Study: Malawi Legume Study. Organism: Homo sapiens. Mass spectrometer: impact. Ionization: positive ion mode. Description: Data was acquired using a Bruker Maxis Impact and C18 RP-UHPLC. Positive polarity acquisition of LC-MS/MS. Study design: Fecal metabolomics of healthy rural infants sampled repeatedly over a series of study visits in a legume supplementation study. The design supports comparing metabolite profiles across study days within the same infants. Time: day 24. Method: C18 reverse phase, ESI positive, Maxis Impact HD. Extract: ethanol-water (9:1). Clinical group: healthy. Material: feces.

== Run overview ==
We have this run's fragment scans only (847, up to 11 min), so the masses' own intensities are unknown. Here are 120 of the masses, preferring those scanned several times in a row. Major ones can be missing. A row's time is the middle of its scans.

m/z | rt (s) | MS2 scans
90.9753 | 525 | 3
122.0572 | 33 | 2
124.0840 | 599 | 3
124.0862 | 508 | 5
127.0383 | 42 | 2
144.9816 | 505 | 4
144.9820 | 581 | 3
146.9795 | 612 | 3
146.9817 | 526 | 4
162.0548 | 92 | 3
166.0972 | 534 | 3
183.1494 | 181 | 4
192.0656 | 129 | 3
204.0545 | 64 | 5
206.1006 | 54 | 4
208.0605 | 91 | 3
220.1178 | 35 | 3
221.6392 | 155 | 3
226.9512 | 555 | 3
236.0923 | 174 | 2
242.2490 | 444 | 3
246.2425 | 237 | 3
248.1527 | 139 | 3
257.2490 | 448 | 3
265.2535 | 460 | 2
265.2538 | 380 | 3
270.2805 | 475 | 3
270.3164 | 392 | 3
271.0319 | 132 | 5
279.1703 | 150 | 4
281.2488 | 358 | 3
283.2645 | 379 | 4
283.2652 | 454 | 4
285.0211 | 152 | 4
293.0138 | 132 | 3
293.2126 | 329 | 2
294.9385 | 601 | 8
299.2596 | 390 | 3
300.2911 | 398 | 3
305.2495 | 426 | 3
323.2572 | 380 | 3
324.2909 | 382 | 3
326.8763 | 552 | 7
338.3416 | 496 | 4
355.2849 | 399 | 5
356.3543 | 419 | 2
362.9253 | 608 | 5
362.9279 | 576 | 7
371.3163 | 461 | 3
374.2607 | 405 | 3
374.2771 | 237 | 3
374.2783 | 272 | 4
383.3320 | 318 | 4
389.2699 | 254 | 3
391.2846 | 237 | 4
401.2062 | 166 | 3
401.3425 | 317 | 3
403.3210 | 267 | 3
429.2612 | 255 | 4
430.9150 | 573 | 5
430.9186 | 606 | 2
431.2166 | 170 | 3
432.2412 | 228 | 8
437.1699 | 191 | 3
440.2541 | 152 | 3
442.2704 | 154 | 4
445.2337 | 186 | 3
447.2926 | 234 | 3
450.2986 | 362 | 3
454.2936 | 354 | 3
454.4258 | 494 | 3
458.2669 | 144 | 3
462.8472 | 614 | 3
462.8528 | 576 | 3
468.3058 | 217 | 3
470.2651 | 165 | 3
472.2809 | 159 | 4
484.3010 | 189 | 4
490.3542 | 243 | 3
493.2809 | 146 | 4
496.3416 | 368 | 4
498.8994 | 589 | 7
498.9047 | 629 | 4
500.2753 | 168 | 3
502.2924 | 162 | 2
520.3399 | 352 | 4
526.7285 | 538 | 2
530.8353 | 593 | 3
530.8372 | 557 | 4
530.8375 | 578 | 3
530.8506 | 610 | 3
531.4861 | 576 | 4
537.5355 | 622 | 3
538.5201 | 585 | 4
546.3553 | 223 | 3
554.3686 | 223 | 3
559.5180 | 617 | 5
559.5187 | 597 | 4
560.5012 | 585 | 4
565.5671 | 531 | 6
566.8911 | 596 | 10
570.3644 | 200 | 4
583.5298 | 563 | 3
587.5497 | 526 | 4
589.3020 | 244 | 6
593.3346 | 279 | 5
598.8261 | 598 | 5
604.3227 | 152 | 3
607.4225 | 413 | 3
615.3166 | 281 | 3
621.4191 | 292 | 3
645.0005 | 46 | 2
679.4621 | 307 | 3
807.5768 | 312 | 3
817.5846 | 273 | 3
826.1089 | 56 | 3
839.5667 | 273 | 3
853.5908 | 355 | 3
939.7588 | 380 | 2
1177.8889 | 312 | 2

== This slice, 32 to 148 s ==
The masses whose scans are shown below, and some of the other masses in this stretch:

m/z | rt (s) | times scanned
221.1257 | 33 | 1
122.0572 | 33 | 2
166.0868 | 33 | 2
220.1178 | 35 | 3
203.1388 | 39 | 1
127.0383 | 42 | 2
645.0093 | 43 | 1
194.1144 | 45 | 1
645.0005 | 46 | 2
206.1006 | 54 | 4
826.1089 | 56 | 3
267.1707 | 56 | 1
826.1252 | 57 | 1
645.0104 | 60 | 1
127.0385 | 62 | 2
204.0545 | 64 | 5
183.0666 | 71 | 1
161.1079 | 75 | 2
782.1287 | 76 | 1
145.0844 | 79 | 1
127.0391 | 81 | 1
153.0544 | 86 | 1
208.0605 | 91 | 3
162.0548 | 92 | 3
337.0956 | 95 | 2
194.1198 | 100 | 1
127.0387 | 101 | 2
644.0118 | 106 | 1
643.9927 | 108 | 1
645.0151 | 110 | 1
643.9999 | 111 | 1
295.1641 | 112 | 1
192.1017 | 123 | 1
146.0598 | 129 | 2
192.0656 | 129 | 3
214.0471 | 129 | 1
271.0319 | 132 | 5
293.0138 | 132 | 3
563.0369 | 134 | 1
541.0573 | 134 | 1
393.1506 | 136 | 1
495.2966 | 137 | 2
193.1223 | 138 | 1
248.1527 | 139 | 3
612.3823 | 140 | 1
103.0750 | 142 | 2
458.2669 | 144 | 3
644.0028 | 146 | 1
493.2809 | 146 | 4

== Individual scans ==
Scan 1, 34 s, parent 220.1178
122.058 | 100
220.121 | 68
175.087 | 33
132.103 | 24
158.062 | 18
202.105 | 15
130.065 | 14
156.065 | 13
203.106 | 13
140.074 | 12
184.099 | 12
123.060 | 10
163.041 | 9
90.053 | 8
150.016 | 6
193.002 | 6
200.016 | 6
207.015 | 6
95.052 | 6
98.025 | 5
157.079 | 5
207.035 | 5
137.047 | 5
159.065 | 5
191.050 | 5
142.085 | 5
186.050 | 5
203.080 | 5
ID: Small ions: 132.103 C6H14NO2+.

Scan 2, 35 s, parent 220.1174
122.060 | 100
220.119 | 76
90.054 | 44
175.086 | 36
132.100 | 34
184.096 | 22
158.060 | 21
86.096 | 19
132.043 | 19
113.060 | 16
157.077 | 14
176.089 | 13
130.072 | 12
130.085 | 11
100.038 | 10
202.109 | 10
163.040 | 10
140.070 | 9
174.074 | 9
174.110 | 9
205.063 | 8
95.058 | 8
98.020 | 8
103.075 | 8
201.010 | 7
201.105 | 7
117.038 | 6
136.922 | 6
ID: Best ion formula, uncertain: C9H18NO5+. Estimated probability 0.68.
Possible structures for C9H17NO5 [M+H]+ (probability): pantothenic acid, CC(C)(CO)C(O)C(=O)NCCC(=O)O (0.35); other (0.65)
Peak assignments: 86.096: C5H12N+ (C4H6O5 lost); 90.054: C3H8NO2+ (C6H10O3 lost); 100.038: C4H6NO2+ (C5H12O3 lost); 103.075: C5H11O2+ (C4H7NO3 lost); 113.060: C6H9O2+ (C3H9NO3 lost); 122.060: C7H8NO+; 130.085: C6H12NO2+ (C3H6O3 lost); 132.043: C8H6NO+; 140.070: C7H10NO2+; 184.096: C9H14NO3+ (2 H2O lost); 220.119: C9H18NO5+ precursor

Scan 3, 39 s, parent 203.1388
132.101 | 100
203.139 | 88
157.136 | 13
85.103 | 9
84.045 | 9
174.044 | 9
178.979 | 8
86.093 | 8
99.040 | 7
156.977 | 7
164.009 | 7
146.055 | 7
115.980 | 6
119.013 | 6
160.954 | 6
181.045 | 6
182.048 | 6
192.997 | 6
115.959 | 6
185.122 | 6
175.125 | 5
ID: C9H19N2O3+; most likely C9H18N2O3 as [M+H]+. No structure assigned. Estimated probability 0.91.
Possible structures for C9H18N2O3 [M+H]+ (probability): Ala-Leu, CC(C)CC(NC(=O)C(C)N)C(=O)O (0.29); Ala-Ile, CCC(C)C(NC(=O)C(C)N)C(=O)O (0.15); H-Beta-Ala-Leu-OH, CC(C)CC(NC(=O)CCN)C(=O)O (0.04); other (0.52)
Peak assignments: 84.045: C4H6NO+ (C5H13NO2 lost); 132.101: C6H14NO2+ (C3H5NO lost); 203.139: C9H19N2O3+ precursor

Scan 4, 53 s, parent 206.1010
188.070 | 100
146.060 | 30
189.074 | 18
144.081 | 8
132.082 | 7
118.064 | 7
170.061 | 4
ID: Small ions: 144.081 C10H10N+, 132.082 C9H10N+.

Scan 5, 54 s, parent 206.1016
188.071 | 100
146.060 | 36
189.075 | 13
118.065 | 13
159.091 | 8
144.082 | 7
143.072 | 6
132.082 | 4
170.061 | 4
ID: Small ions: 144.082 C10H10N+.

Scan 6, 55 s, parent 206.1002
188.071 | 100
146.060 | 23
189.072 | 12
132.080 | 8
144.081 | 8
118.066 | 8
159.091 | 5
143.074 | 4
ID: Small ions: 144.081 C10H10N+, 118.066 C8H8N+.

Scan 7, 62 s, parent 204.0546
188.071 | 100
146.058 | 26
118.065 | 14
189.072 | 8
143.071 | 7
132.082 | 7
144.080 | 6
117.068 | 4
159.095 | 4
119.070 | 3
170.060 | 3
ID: Probably not a sample metabolite as such: calcium adduct ion, CaC6H14NO4+. Estimated probability 0.66.

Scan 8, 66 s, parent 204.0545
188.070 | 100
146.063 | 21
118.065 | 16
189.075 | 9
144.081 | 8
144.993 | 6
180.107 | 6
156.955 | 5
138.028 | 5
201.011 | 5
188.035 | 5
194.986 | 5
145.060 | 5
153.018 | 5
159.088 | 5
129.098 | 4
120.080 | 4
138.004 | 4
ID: Unassigned.

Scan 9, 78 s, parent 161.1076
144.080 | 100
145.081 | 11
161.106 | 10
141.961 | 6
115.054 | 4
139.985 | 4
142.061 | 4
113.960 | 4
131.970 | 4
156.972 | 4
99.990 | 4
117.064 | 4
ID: Best ion formula, uncertain: C10H13N2+. A better scan would help confirm this. Estimated probability 0.71.
Possible structures for C10H12N2 [M+H]+ (probability): Tryptamine, NCCc1c[nH]c2ccccc12 (0.12); other (0.88)
Peak assignments: 115.054: C9H7+ (CH6N2 lost); 144.080: C10H10N+ (NH3 lost); 161.106: C10H13N2+ precursor

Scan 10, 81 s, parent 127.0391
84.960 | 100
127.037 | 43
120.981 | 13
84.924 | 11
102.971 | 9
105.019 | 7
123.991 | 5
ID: Reads as inorganic or metal-containing ion. Estimated probability 0.80.

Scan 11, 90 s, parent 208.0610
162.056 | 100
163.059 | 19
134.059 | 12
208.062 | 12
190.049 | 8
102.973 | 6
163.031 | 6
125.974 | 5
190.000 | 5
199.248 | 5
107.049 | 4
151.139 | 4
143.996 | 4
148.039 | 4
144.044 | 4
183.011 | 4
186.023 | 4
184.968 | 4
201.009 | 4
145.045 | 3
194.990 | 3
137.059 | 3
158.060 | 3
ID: C10H10NO4+; most likely C10H9NO4 as [M+H]+. No structure assigned. A better scan would help confirm this. Estimated probability 0.93.
Possible structures for C10H9NO4 [M+H]+ (probability): 2-(7-hydroxy-2-oxo-1,3-dihydroindol-3-yl)acetic acid, O=C(O)CC1C(=O)Nc2c(O)cccc21 (0.12); 2-(6-hydroxy-2-oxo-1,3-dihydroindol-3-yl)acetic acid, O=C(O)CC1C(=O)Nc2cc(O)ccc21 (0.04); 2-(5-hydroxy-2-oxo-1,3-dihydroindol-3-yl)acetic acid, O=C(O)CC1C(=O)Nc2ccc(O)cc21 (in silico) (0.03); other (0.81)
Peak assignments: 107.049: C7H7O+ (C3H3NO3 lost); 162.056: C9H8NO2+ (CH2O2 lost); 190.049: C10H8NO3+ (H2O lost); 208.062: C10H10NO4+ precursor

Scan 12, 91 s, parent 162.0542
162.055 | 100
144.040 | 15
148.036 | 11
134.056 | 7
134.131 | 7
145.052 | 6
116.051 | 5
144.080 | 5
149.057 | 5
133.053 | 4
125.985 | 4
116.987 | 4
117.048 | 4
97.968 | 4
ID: The ion is C9H8NO2+. Possibly formed in the source.

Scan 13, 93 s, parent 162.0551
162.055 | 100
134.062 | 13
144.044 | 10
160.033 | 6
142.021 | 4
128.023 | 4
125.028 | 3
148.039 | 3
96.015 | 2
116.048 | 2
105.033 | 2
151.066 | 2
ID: The ion is C9H8NO2+. Possibly formed in the source.

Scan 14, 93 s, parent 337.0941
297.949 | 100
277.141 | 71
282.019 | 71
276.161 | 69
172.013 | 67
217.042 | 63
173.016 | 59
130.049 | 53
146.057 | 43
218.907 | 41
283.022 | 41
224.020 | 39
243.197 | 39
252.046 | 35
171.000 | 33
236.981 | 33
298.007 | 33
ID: Best ion formula, uncertain: C16H18ClN2O4+. A better scan would help confirm this.

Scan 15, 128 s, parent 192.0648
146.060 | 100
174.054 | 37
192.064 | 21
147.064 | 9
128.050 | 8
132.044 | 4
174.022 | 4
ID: Likely (2-oxo-2,3-dihydro-1H-indol-3-yl)acetic acid, O=C(O)CC1C(O)=Nc2ccccc21 (C10H9NO3, [M+H]+). Estimated probability 0.78.
Possible structures for C10H9NO3 [M+H]+ (probability): (2-oxo-2,3-dihydro-1H-indol-3-yl)acetic acid, O=C(O)CC1C(O)=Nc2ccccc21 (0.78); 4-hydroxy-1,2-dihydroquinoline-2-carboxylic acid, O=C(O)C1C=C(O)c2ccccc2N1 (0.03); other (0.19)
Peak assignments: 128.050: C9H6N+ (CH2O2 + H2O lost); 146.060: C9H8NO+ (CH2O2 lost); 174.054: C10H8NO2+ (H2O lost); 192.064: C10H10NO3+ precursor

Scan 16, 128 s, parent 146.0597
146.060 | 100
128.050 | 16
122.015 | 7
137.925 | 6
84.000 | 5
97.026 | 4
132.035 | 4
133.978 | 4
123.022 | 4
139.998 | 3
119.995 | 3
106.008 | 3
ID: Best ion formula, uncertain: C9H8NO+. Possibly formed in the source.

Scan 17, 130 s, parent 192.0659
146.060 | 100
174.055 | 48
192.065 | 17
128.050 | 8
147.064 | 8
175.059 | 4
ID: Likely (2-oxo-2,3-dihydro-1H-indol-3-yl)acetic acid, O=C(O)CC1C(O)=Nc2ccccc21 (C10H9NO3, [M+H]+). Estimated probability 0.78. Likely class: Indoles and derivatives.
Possible structures for C10H9NO3 [M+H]+ (probability): (2-oxo-2,3-dihydro-1H-indol-3-yl)acetic acid, O=C(O)CC1C(O)=Nc2ccccc21 (0.78); 4-hydroxy-1,2-dihydroquinoline-2-carboxylic acid, O=C(O)C1C=C(O)c2ccccc2N1 (0.03); other (0.19)
Peak assignments: 128.050: C9H6N+ (CH2O2 + H2O lost); 146.060: C9H8NO+ (CH2O2 lost); 174.055: C10H8NO2+ (H2O lost); 192.065: C10H10NO3+ precursor

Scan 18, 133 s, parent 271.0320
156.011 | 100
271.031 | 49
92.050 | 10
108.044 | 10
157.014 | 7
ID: [M+H]+ of sulfamethizole (C9H10N4O2S2); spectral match. Cc1nnc(NS(=O)(=O)c2ccc(N)cc2)s1.
Peak assignments: 92.050: C6H6N+ (piece *c1ccc(N)cc1); 108.044: C6H6NO+ (C3H5N3OS2 lost); 156.011: C6H6NO2S+ (piece *S(=O)(=O)c1ccc(N)cc1); 271.031: C9H11N4O2S2+ precursor

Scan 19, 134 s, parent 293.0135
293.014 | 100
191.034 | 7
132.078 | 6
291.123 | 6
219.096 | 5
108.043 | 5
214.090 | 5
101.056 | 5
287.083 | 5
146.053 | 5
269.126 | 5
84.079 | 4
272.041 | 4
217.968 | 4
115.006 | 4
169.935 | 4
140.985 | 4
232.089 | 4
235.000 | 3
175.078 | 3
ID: Comes out with scan 18, and the two masses fit one molecule, C9H10N4O2S2, as [M+H]+ there and [M+Na]+ here. The ion is then C9H10N4NaO2S2+.

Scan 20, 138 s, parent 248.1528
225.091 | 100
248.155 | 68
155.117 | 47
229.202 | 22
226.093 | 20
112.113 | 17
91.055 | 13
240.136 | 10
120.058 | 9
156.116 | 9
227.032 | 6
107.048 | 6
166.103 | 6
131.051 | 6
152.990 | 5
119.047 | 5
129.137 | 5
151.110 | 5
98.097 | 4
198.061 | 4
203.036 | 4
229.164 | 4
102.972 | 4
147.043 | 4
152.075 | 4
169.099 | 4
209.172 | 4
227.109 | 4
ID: Small ions: 112.113 C7H14N+.

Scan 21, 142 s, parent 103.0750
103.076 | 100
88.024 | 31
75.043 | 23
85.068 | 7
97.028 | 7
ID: The ion is C5H11O2+. A better scan would help confirm this.

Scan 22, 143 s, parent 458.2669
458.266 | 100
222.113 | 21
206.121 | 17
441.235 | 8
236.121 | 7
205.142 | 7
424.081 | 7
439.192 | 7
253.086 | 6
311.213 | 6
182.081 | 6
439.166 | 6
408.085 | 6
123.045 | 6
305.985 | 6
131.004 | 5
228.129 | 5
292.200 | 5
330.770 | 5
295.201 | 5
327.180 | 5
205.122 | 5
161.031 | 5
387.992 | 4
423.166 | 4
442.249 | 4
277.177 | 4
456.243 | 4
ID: Best ion formula, uncertain: C25H36N3O5+. A better scan would help confirm this. Estimated probability 0.74.
Peak assignments: 123.045: C7H7O2+; 182.081: C9H12NO3+; 205.122: C13H17O2+; 222.113: C12H16NO3+; 253.086: C16H13O3+; 277.177: C12H25N2O5+ (C13H11N lost); 292.200: C16H26N3O2+ (C9H10O3 lost); 295.201: C16H27N2O3+ (C9H9NO2 lost); 311.213: C20H27N2O+ (C5H9NO4 lost); 441.235: C25H33N2O5+ (NH3 lost); 458.266: C25H36N3O5+ precursor

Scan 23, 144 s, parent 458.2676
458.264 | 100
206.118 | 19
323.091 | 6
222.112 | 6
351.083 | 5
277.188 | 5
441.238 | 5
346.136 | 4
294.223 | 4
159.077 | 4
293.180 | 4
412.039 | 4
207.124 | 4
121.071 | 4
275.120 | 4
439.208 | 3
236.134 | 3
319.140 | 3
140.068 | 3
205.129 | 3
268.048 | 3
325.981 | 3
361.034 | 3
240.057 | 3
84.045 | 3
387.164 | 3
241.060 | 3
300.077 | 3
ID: Best ion formula, uncertain: C25H36N3O5+. A better scan would help confirm this.

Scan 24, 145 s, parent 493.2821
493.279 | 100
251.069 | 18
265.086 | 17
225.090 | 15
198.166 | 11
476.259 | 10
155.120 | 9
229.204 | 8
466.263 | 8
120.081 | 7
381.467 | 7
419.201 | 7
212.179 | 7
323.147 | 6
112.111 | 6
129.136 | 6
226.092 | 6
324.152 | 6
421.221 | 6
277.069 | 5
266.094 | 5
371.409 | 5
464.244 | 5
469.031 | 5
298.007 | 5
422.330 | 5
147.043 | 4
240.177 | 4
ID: The ion is C28H37N4O4+. A better scan would help confirm this.

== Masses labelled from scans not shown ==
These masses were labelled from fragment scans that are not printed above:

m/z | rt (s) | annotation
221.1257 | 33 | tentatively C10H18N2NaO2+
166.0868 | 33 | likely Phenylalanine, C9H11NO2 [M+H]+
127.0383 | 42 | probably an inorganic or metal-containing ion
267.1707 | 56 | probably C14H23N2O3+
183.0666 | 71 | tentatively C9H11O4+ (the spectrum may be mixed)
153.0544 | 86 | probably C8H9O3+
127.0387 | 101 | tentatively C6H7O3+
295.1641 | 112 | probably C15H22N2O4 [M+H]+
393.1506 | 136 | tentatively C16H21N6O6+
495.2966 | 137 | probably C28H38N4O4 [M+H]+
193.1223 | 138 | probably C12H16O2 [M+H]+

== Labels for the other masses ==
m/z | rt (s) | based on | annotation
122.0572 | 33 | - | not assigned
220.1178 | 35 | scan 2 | tentatively C9H18NO5+
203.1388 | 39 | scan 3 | probably C9H18N2O3 [M+H]+
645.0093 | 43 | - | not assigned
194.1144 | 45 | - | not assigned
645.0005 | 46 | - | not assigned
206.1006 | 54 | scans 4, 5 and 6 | not assigned
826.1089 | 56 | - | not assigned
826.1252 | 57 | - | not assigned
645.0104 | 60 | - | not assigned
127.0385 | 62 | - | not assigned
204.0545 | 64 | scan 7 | probably a calcium adduct ion
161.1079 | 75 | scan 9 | tentatively C10H13N2+
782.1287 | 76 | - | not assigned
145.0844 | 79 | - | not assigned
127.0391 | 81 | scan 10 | probably an inorganic or metal-containing ion
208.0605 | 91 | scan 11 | probably C10H9NO4 [M+H]+
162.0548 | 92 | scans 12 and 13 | probably C9H8NO2+
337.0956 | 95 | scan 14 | tentatively C16H18ClN2O4+
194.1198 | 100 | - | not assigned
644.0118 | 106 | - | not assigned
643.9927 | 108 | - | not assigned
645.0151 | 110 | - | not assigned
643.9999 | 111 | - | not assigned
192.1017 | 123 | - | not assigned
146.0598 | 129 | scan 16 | tentatively C9H8NO+
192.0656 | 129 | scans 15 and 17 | likely (2-oxo-2,3-dihydro-1H-indol-3-yl)acetic acid, C10H9NO3 [M+H]+
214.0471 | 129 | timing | probably [M+Na]+ of the molecule that gives 192.0656 (likely (2-oxo-2,3-dihydro-1H-indol-3-yl)acetic acid)
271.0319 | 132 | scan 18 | putatively sulfamethizole, C9H10N4O2S2 [M+H]+, often an added standard
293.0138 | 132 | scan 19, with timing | probably [M+Na]+ of the molecule that gives 271.0319 (putatively sulfamethizole), often an added standard
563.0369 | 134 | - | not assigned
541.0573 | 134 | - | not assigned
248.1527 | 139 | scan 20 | not assigned
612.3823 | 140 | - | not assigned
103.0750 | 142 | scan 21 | probably C5H11O2+
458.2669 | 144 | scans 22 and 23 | tentatively C25H36N3O5+
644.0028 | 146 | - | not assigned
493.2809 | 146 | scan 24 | probably C28H37N4O4+

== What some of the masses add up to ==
- At 129 s, 2 masses probably come from one molecule, likely (2-oxo-2,3-dihydro-1H-indol-3-yl)acetic acid (C10H9NO3): 192.0656 [M+H]+ and 214.0471 [M+Na]+.
- At 132 s, 2 masses probably come from one molecule, putatively sulfamethizole (C9H10N4O2S2), often an added standard: 271.0319 [M+H]+ and 293.0138 [M+Na]+.